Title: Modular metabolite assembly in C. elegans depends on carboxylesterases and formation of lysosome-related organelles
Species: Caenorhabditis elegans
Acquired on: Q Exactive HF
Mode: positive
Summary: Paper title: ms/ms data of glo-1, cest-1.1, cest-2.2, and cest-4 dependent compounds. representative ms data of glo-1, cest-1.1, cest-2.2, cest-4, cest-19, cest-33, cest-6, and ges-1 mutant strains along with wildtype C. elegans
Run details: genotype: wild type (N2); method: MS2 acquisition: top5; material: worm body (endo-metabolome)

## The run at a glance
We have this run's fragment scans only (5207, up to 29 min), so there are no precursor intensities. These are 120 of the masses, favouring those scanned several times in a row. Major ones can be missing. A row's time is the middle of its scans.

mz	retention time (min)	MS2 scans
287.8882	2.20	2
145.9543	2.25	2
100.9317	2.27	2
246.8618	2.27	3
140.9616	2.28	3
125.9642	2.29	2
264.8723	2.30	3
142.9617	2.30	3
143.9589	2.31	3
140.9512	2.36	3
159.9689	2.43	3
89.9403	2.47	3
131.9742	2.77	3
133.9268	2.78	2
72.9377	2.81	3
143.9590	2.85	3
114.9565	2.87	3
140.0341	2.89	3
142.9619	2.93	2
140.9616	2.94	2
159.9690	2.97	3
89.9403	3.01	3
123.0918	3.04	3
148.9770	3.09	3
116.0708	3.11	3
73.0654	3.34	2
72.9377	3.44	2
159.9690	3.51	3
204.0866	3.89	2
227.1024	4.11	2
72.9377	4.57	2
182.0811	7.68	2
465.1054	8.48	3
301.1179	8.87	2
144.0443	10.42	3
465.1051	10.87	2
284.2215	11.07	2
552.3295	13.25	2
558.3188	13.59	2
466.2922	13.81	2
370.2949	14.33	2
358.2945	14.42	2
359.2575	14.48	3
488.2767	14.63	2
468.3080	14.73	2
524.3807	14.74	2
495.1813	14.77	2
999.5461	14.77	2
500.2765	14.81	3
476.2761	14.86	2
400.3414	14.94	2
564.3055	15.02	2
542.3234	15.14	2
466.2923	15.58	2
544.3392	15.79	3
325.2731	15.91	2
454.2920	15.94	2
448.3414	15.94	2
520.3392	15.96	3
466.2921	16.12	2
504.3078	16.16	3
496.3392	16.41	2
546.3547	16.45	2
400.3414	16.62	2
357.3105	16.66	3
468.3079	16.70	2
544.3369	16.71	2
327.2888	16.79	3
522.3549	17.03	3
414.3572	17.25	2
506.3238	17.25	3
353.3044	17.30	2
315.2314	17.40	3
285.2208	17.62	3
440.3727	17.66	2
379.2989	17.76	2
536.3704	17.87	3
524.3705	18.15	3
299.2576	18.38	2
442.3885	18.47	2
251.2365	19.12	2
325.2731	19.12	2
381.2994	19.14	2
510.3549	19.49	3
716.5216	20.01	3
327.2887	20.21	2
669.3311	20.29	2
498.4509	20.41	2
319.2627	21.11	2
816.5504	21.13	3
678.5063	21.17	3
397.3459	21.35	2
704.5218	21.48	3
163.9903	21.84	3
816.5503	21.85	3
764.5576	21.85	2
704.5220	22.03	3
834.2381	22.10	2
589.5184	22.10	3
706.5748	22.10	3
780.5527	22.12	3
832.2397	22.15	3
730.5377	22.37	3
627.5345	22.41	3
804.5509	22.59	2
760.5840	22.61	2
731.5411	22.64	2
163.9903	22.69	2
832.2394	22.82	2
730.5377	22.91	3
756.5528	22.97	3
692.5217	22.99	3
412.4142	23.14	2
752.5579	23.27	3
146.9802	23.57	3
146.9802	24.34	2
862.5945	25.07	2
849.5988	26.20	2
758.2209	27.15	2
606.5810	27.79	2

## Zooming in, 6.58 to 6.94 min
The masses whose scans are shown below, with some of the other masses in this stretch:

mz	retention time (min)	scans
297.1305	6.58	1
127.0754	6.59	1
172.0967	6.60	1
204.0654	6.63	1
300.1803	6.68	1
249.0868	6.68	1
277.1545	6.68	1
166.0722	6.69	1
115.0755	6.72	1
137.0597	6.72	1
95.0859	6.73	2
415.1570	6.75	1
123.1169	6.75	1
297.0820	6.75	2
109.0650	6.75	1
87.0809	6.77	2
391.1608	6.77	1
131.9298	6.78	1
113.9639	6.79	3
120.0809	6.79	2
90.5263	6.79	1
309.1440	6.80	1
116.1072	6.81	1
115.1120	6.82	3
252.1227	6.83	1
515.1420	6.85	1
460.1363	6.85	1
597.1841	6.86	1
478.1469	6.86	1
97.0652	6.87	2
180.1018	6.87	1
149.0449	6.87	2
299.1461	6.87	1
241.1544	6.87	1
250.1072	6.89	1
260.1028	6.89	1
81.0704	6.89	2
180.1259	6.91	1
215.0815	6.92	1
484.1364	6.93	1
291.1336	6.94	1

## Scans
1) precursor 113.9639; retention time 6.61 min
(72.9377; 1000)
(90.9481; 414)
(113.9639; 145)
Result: Probably not a sample metabolite as such: iron adduct ion, FeC2H4NO+.

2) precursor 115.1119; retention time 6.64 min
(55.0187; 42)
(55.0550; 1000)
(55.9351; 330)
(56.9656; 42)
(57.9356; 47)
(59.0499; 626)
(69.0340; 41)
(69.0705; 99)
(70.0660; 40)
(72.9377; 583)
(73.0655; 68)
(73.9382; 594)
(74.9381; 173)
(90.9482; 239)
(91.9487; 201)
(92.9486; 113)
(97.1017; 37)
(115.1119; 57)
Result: Likely formula C7H14O ([M+H]+, ion C7H15O+). Some main peaks are unassigned, so the spectrum may be mixed.

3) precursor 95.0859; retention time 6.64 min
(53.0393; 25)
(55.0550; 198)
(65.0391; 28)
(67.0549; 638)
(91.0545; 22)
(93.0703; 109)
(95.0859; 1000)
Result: Ion formula C7H11+; adduct and structure open.
Annotated peaks:
55.0550: C4H7+ loss of C3H4
65.0391: C5H5+ loss of C2H6
67.0549: C5H7+ loss of C2H4
95.0859: precursor
Ranked candidates for C7H12O [M+H-H2O]+:
2E,4Z-Heptadien-1-ol, CCC=CC=CCO: 0.13
something else: 0.87

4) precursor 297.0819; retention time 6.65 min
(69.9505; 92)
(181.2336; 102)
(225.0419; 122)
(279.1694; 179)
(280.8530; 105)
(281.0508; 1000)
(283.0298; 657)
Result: [M+Na]+ of C12H13F3N2O2; best candidate, uncertain: Fluzinamide, CNC(=O)N1CC(Oc2cccc(C(F)(F)F)c2)C1.

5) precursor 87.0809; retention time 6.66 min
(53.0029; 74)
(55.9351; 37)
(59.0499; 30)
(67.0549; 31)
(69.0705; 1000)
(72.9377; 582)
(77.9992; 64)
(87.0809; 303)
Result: Ion formula C5H11O+; adduct and structure open.
Annotated peaks:
69.0705: C5H9+ loss of H2O
87.0809: precursor
Ranked candidates for C5H10O [M+H]+:
Cyclopentanol, OC1CCCC1: 0.18
2-methyl-3-buten-2-ol, C=CC(C)(C)O: 0.05
2-Methyltetrahydrofuran, CC1CCCO1: 0.05
3-Methyl-3-buten-2-ol, (R)-, C=C(C)C(C)O: 0.03
something else: 0.69

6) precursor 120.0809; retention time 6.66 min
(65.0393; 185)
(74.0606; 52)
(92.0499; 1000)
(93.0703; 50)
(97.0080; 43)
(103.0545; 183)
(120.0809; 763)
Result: Ion formula C8H10N+; adduct and structure open.
Annotated peaks:
65.0393: C5H5+ loss of C3H5N
92.0499: C6H6N+ loss of C2H4
93.0703: C7H9+ loss of HCN
103.0545: C8H7+ loss of NH3
120.0809: precursor

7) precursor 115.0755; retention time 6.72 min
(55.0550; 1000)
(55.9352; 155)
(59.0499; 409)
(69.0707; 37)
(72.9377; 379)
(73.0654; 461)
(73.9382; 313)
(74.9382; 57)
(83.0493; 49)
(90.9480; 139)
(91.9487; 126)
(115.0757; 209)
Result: Ion formula C6H11O2+; adduct and structure open.
Annotated peaks:
55.0550: C4H7+ loss of C2H4O2
59.0499: C3H7O+ loss of C3H4O
73.0654: C4H9O+ loss of C2H2O
83.0493: C5H7O+ loss of CH4O
115.0757: precursor

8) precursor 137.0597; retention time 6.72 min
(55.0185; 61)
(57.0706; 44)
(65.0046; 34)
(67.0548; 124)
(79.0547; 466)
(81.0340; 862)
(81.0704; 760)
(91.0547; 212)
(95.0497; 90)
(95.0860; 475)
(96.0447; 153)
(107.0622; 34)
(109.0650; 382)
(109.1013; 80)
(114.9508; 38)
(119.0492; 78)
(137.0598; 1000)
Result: Ion formula C8H9O2+; adduct and structure open.
Annotated peaks:
55.0185: C3H3O+ loss of C5H6O
67.0548: C5H7+ loss of C3H2O2
79.0547: C6H7+ loss of C2H2O2
81.0340: C5H5O+ loss of C3H4O
81.0704: C6H9+ loss of C2O2
91.0547: C7H7+ loss of CH2O2
95.0497: C6H7O+ loss of C2H2O
109.0650: C7H9O+ loss of CO
119.0492: C8H7O+ loss of H2O
137.0598: precursor
Ranked candidates:
alpha-Methyl-2-furanacrolein, CC(C=O)=Cc1ccco1 as [M+H]+: 0.12
Furfuryl propionate, CCC(=O)OCc1ccco1 as [M+H-H2O]+: 0.04
3-(3-Furanyl)-2-methyl-2-propenal, CC(C=O)=Cc1ccoc1 as [M+H]+: 0.03
something else: 0.81

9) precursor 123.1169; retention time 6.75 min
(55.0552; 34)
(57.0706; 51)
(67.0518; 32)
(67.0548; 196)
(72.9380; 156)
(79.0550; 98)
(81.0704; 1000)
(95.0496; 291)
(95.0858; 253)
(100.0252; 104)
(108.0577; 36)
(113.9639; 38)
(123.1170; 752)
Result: Ion formula C9H15+; adduct and structure open.
Annotated peaks:
57.0706: C4H9+ loss of C5H6
67.0548: C5H7+ loss of C4H8
79.0550: C6H7+ loss of C3H8
81.0704: C6H9+ loss of C3H6
95.0858: C7H11+ loss of C2H4
123.1170: precursor

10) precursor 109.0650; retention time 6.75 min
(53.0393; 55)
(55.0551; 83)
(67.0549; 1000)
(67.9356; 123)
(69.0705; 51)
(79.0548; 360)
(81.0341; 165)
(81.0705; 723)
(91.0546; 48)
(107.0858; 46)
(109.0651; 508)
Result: Ion formula C7H9O+; adduct and structure open.
Annotated peaks:
53.0393: C4H5+ loss of C3H4O
55.0551: C4H7+ loss of C3H2O
67.0549: C5H7+ loss of C2H2O
79.0548: C6H7+ loss of CH2O
81.0341: C5H5O+ loss of C2H4
81.0705: C6H9+ loss of CO
91.0546: C7H7+ loss of H2O
109.0651: precursor

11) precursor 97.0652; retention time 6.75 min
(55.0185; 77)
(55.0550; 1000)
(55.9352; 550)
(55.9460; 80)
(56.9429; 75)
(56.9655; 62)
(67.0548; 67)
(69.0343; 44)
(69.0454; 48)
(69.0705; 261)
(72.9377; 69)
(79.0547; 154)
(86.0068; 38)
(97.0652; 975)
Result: Best ion formula, uncertain: C6H9O+.
Annotated peaks:
55.0185: C3H3O+ loss of C3H6
55.0550: C4H7+ loss of C2H2O
67.0548: C5H7+ loss of CH2O
69.0343: C4H5O+ loss of C2H4
69.0705: C5H9+ loss of CO
79.0547: C6H7+ loss of H2O
97.0652: precursor

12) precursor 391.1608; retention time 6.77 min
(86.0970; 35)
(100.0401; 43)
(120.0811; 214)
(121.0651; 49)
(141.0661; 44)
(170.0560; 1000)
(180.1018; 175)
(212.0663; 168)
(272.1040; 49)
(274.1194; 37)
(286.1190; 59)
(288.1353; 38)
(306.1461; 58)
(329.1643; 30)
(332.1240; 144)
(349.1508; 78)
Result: Likely formula C18H22N4O6 ([M+H]+, ion C18H23N4O6+). Likely class: Carboxylic acids and derivatives.
Annotated peaks:
100.0401: C4H6NO2+
120.0811: C8H10N+
121.0651: C8H9O+
141.0661: C6H9N2O2+
170.0560: C6H8N3O3+
180.1018: C10H14NO2+
272.1040: C14H14N3O3+
286.1190: C15H16N3O3+
306.1461: C15H20N3O4+ loss of C3H3NO2
349.1508: C16H21N4O5+ loss of C2H2O

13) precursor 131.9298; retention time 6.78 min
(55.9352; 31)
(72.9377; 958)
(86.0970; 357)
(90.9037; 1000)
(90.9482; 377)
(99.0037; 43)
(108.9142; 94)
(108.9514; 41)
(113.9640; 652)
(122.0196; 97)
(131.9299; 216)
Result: Reads as inorganic or metal-containing ion.

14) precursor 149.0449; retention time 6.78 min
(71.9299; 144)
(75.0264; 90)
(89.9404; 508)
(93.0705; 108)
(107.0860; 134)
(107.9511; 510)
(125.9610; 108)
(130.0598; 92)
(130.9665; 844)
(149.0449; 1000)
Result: Unknown.

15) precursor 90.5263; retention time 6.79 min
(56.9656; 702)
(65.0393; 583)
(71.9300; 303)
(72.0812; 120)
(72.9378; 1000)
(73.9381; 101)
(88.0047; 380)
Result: Unknown.

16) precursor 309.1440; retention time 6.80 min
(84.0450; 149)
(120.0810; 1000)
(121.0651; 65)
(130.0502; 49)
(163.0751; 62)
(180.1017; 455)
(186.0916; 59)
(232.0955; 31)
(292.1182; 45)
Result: Likely formula C15H20N2O5 ([M+H]+, ion C15H21N2O5+). Likely class: Carboxylic acids and derivatives.
Annotated peaks:
84.0450: C4H6NO+
120.0810: C8H10N+
121.0651: C8H9O+
130.0502: C5H8NO3+
163.0751: C10H11O2+
180.1017: C10H14NO2+
186.0916: C12H12NO+
292.1182: C15H18NO5+ loss of NH3
Ranked candidates for C15H20N2O5 [M+H]+:
COC(=O)C(Cc1ccccc1)NC(=O)CCC(N)C(=O)O (in silico): 0.23
something else: 0.77

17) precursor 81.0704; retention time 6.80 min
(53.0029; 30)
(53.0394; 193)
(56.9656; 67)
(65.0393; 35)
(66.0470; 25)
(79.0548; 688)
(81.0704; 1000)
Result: Losses from the precursor: C2H4 to 53.0394. Low-mass fragments fit 79.0548 C6H7+, 65.0393 C5H5+.

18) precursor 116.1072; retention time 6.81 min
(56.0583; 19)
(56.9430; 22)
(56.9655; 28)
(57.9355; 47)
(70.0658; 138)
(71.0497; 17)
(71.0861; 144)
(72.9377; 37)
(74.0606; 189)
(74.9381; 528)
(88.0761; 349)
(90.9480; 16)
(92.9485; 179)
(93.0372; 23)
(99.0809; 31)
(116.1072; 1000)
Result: Ion formula C6H14NO+; adduct and structure open. Likely class: Fatty Acyls.
Annotated peaks:
70.0658: C4H8N+ loss of C2H6O
71.0861: C5H11+ loss of CH3NO
74.0606: C3H8NO+ loss of C3H6
88.0761: C4H10NO+ loss of C2H4
99.0809: C6H11O+ loss of NH3
116.1072: precursor

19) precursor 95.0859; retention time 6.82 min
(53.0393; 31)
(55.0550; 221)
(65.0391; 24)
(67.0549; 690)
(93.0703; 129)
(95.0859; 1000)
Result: Ion formula C7H11+; adduct and structure open.
Annotated peaks:
53.0393: C4H5+ loss of C3H6
55.0550: C4H7+ loss of C3H4
67.0549: C5H7+ loss of C2H4
95.0859: precursor
Ranked candidates for C7H12O [M+H-H2O]+:
2E,4Z-Heptadien-1-ol, CCC=CC=CCO: 0.13
something else: 0.87

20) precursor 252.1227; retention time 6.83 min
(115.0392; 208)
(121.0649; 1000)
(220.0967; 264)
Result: Likely formula C13H17NO4 ([M+H]+, ion C13H18NO4+). Likely class: Phenols.
Annotated peaks:
115.0392: C5H7O3+
121.0649: C8H9O+
220.0967: C12H14NO3+ loss of CH4O
Ranked candidates for C13H17NO4 [M+H]+:
methyl 4-[2-(4-hydroxyphenyl)ethylamino]-4-oxobutanoate, COC(=O)CCC(=O)NCCc1ccc(O)cc1 (in silico): 0.16
something else: 0.84

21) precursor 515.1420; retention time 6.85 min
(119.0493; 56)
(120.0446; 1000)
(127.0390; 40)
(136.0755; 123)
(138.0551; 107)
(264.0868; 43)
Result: Level 4: C21H20FN8O7+.
Annotated peaks:
119.0493: C8H7O+
120.0446: C7H6NO+
127.0390: C6H7O3+
138.0551: C7H8NO2+

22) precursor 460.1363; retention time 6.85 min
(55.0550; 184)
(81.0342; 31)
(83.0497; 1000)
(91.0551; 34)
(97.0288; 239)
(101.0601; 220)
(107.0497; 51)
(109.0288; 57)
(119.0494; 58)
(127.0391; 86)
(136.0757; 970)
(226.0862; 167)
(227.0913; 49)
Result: Low-mass fragments fit 136.0757 C8H10NO+, 127.0391 C6H7O3+, 109.0288 C6H5O2+, 107.0497 C7H7O+, 101.0601 C5H9O2+, 97.0288 C5H5O2+, 83.0497 C5H7O+.

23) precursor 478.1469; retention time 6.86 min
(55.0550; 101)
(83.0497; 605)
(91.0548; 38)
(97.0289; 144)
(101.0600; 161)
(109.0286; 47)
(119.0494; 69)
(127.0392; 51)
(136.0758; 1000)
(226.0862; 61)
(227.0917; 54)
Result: Low-mass fragments fit 136.0758 C8H10NO+, 127.0392 C6H7O3+, 101.0600 C5H9O2+, 97.0289 C5H5O2+, 83.0497 C5H7O+, 55.0550 C4H7+. Candidate ion formulas, none certain: C24H23F3NO6+ 0.15.

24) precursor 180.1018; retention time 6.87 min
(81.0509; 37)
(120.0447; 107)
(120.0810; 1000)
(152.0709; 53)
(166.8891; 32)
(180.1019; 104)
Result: Likely formula C10H13NO2 ([M+H]+, ion C10H14NO2+).
Annotated peaks:
120.0447: C7H6NO+ loss of C3H8O
120.0810: C8H10N+ loss of C2H4O2
152.0709: C8H10NO2+ loss of C2H4
180.1019: precursor
Ranked candidates for C10H13NO2 [M+H]+:
Methyl l-phenylalaninate, COC(=O)C(N)Cc1ccccc1: 0.16
something else: 0.84

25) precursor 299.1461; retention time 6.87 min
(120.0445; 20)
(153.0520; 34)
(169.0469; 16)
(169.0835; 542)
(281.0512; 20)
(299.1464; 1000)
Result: Best ion formula, uncertain: C13H24NaO6+.
Annotated peaks:
153.0520: C6H10NaO3+
169.0835: C7H14NaO3+
299.1464: precursor
Ranked candidates for C13H24O6 [M+Na]+:
ascr#1, CC(CCCCC(=O)O)OC1OC(C)C(O)CC1O: 0.12
something else: 0.88

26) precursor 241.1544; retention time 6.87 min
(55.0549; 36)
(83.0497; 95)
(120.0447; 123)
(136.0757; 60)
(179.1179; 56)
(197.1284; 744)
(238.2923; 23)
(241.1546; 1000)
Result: Ion formula C12H21N2O3+; adduct and structure open.
Annotated peaks:
55.0549: C4H7+
83.0497: C5H7O+
120.0447: C7H6NO+
136.0757: C8H10NO+
179.1179: C10H15N2O+ loss of C2H6O2
197.1284: C10H17N2O2+ loss of C2H4O
241.1546: precursor

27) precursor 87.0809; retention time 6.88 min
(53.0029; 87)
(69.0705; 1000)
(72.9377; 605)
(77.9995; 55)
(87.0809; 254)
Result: Ion formula C5H11O+; adduct and structure open.
Annotated peaks:
69.0705: C5H9+ loss of H2O
87.0809: precursor
Ranked candidates for C5H10O [M+H]+:
Cyclopentanol, OC1CCCC1: 0.18
2-methyl-3-buten-2-ol, C=CC(C)(C)O: 0.05
2-Methyltetrahydrofuran, CC1CCCO1: 0.05
3-Methyl-3-buten-2-ol, (R)-, C=C(C)C(C)O: 0.03
something else: 0.69

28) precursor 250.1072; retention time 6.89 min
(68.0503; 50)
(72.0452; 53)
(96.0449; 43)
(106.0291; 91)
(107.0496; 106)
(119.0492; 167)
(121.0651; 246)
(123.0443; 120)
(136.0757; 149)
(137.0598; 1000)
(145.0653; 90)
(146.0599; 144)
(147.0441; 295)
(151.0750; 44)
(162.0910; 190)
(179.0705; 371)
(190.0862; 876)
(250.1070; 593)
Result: Ion formula C13H16NO4+; adduct and structure open. Likely class: Carboxylic acids and derivatives.
Annotated peaks:
68.0503: C4H6N+
72.0452: C3H6NO+
96.0449: C5H6NO+
106.0291: C6H4NO+
107.0496: C7H7O+
119.0492: C8H7O+
121.0651: C8H9O+
123.0443: C7H7O2+
136.0757: C8H10NO+
137.0598: C8H9O2+
145.0653: C10H9O+
146.0599: C9H8NO+
147.0441: C9H7O2+
151.0750: C9H11O2+ loss of C4H5NO2
162.0910: C10H12NO+ loss of C3H4O3
179.0705: C10H11O3+ loss of C3H5NO
190.0862: C11H12NO2+ loss of C2H4O2
250.1070: precursor
Ranked candidates for C13H15NO4 [M+H]+:
COC(=O)C(Cc1ccc(O)cc1)NC=CC=O: 0.21
something else: 0.79

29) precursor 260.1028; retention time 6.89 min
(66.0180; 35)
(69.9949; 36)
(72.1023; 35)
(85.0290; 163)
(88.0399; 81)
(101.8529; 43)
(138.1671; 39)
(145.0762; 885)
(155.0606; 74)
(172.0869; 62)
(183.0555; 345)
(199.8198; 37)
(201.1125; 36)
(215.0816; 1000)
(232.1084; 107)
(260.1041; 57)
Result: Likely formula C13H13N3O3 ([M+H]+, ion C13H14N3O3+).
Annotated peaks:
85.0290: C4H5O2+
88.0399: C3H6NO2+
145.0762: C9H9N2+
155.0606: C10H7N2+
172.0869: C10H10N3+ loss of C3H4O3
183.0555: C11H7N2O+ loss of C2H7NO2
215.0816: C12H11N2O2+ loss of CH3NO
232.1084: C12H14N3O2+ loss of CO
260.1041: precursor
Ranked candidates for C13H13N3O3 [M+H]+:
COC(=O)C(Cc1cnc2ccccc2n1)NC=O (in silico): 0.11
something else: 0.89

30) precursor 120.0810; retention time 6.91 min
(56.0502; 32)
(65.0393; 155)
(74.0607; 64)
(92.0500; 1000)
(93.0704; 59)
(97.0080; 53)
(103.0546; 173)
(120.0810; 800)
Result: Ion formula C8H10N+; adduct and structure open.
Annotated peaks:
65.0393: C5H5+ loss of C3H5N
92.0500: C6H6N+ loss of C2H4
93.0704: C7H9+ loss of HCN
103.0546: C8H7+ loss of NH3
120.0810: precursor

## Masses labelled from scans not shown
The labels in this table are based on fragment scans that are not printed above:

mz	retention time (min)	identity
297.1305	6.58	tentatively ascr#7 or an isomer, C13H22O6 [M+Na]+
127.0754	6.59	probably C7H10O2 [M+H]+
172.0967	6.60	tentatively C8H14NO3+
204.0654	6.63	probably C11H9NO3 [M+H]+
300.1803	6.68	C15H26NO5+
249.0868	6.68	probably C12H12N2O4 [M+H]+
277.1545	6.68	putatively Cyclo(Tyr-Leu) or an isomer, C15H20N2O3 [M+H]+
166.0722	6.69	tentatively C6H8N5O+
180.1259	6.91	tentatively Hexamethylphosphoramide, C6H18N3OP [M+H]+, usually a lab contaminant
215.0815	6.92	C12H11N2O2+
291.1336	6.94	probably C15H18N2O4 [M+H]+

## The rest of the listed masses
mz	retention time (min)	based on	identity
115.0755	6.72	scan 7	C6H11O2+
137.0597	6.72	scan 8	C8H9O2+
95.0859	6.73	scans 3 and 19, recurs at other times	C7H11+ (perhaps background, or a peak's tail)
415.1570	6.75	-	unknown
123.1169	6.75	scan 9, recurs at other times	C9H15+ (perhaps background, or a peak's tail)
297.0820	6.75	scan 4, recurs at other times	tentatively Fluzinamide, C12H13F3N2O2 [M+Na]+ (perhaps background, or a peak's tail)
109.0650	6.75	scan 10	C7H9O+
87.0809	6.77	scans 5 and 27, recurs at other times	C5H11O+ (perhaps background, or a peak's tail)
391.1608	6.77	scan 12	probably C18H22N4O6 [M+H]+
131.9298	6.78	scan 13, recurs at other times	probably an inorganic or metal-containing ion (perhaps background, or a peak's tail)
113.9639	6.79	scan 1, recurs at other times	probably an iron adduct ion (perhaps background, or a peak's tail)
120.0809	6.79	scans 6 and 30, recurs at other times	C8H10N+ (perhaps background, or a peak's tail)
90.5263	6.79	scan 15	unknown
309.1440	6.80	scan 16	probably C15H20N2O5 [M+H]+
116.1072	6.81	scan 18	C6H14NO+
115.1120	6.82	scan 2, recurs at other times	probably C7H14O [M+H]+ (the spectrum may be mixed) (perhaps background, or a peak's tail)
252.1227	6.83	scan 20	probably C13H17NO4 [M+H]+
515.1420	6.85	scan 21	C21H20FN8O7+
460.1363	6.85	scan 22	unknown
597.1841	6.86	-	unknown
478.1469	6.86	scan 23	unknown
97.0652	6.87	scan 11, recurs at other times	tentatively C6H9O+ (perhaps background, or a peak's tail)
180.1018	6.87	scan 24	probably C10H13NO2 [M+H]+
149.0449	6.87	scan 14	unknown
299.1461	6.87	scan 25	tentatively C13H24NaO6+
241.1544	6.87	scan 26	C12H21N2O3+
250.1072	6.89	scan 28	C13H16NO4+
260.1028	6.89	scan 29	probably C13H13N3O3 [M+H]+
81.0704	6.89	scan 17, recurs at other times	unknown (perhaps background, or a peak's tail)
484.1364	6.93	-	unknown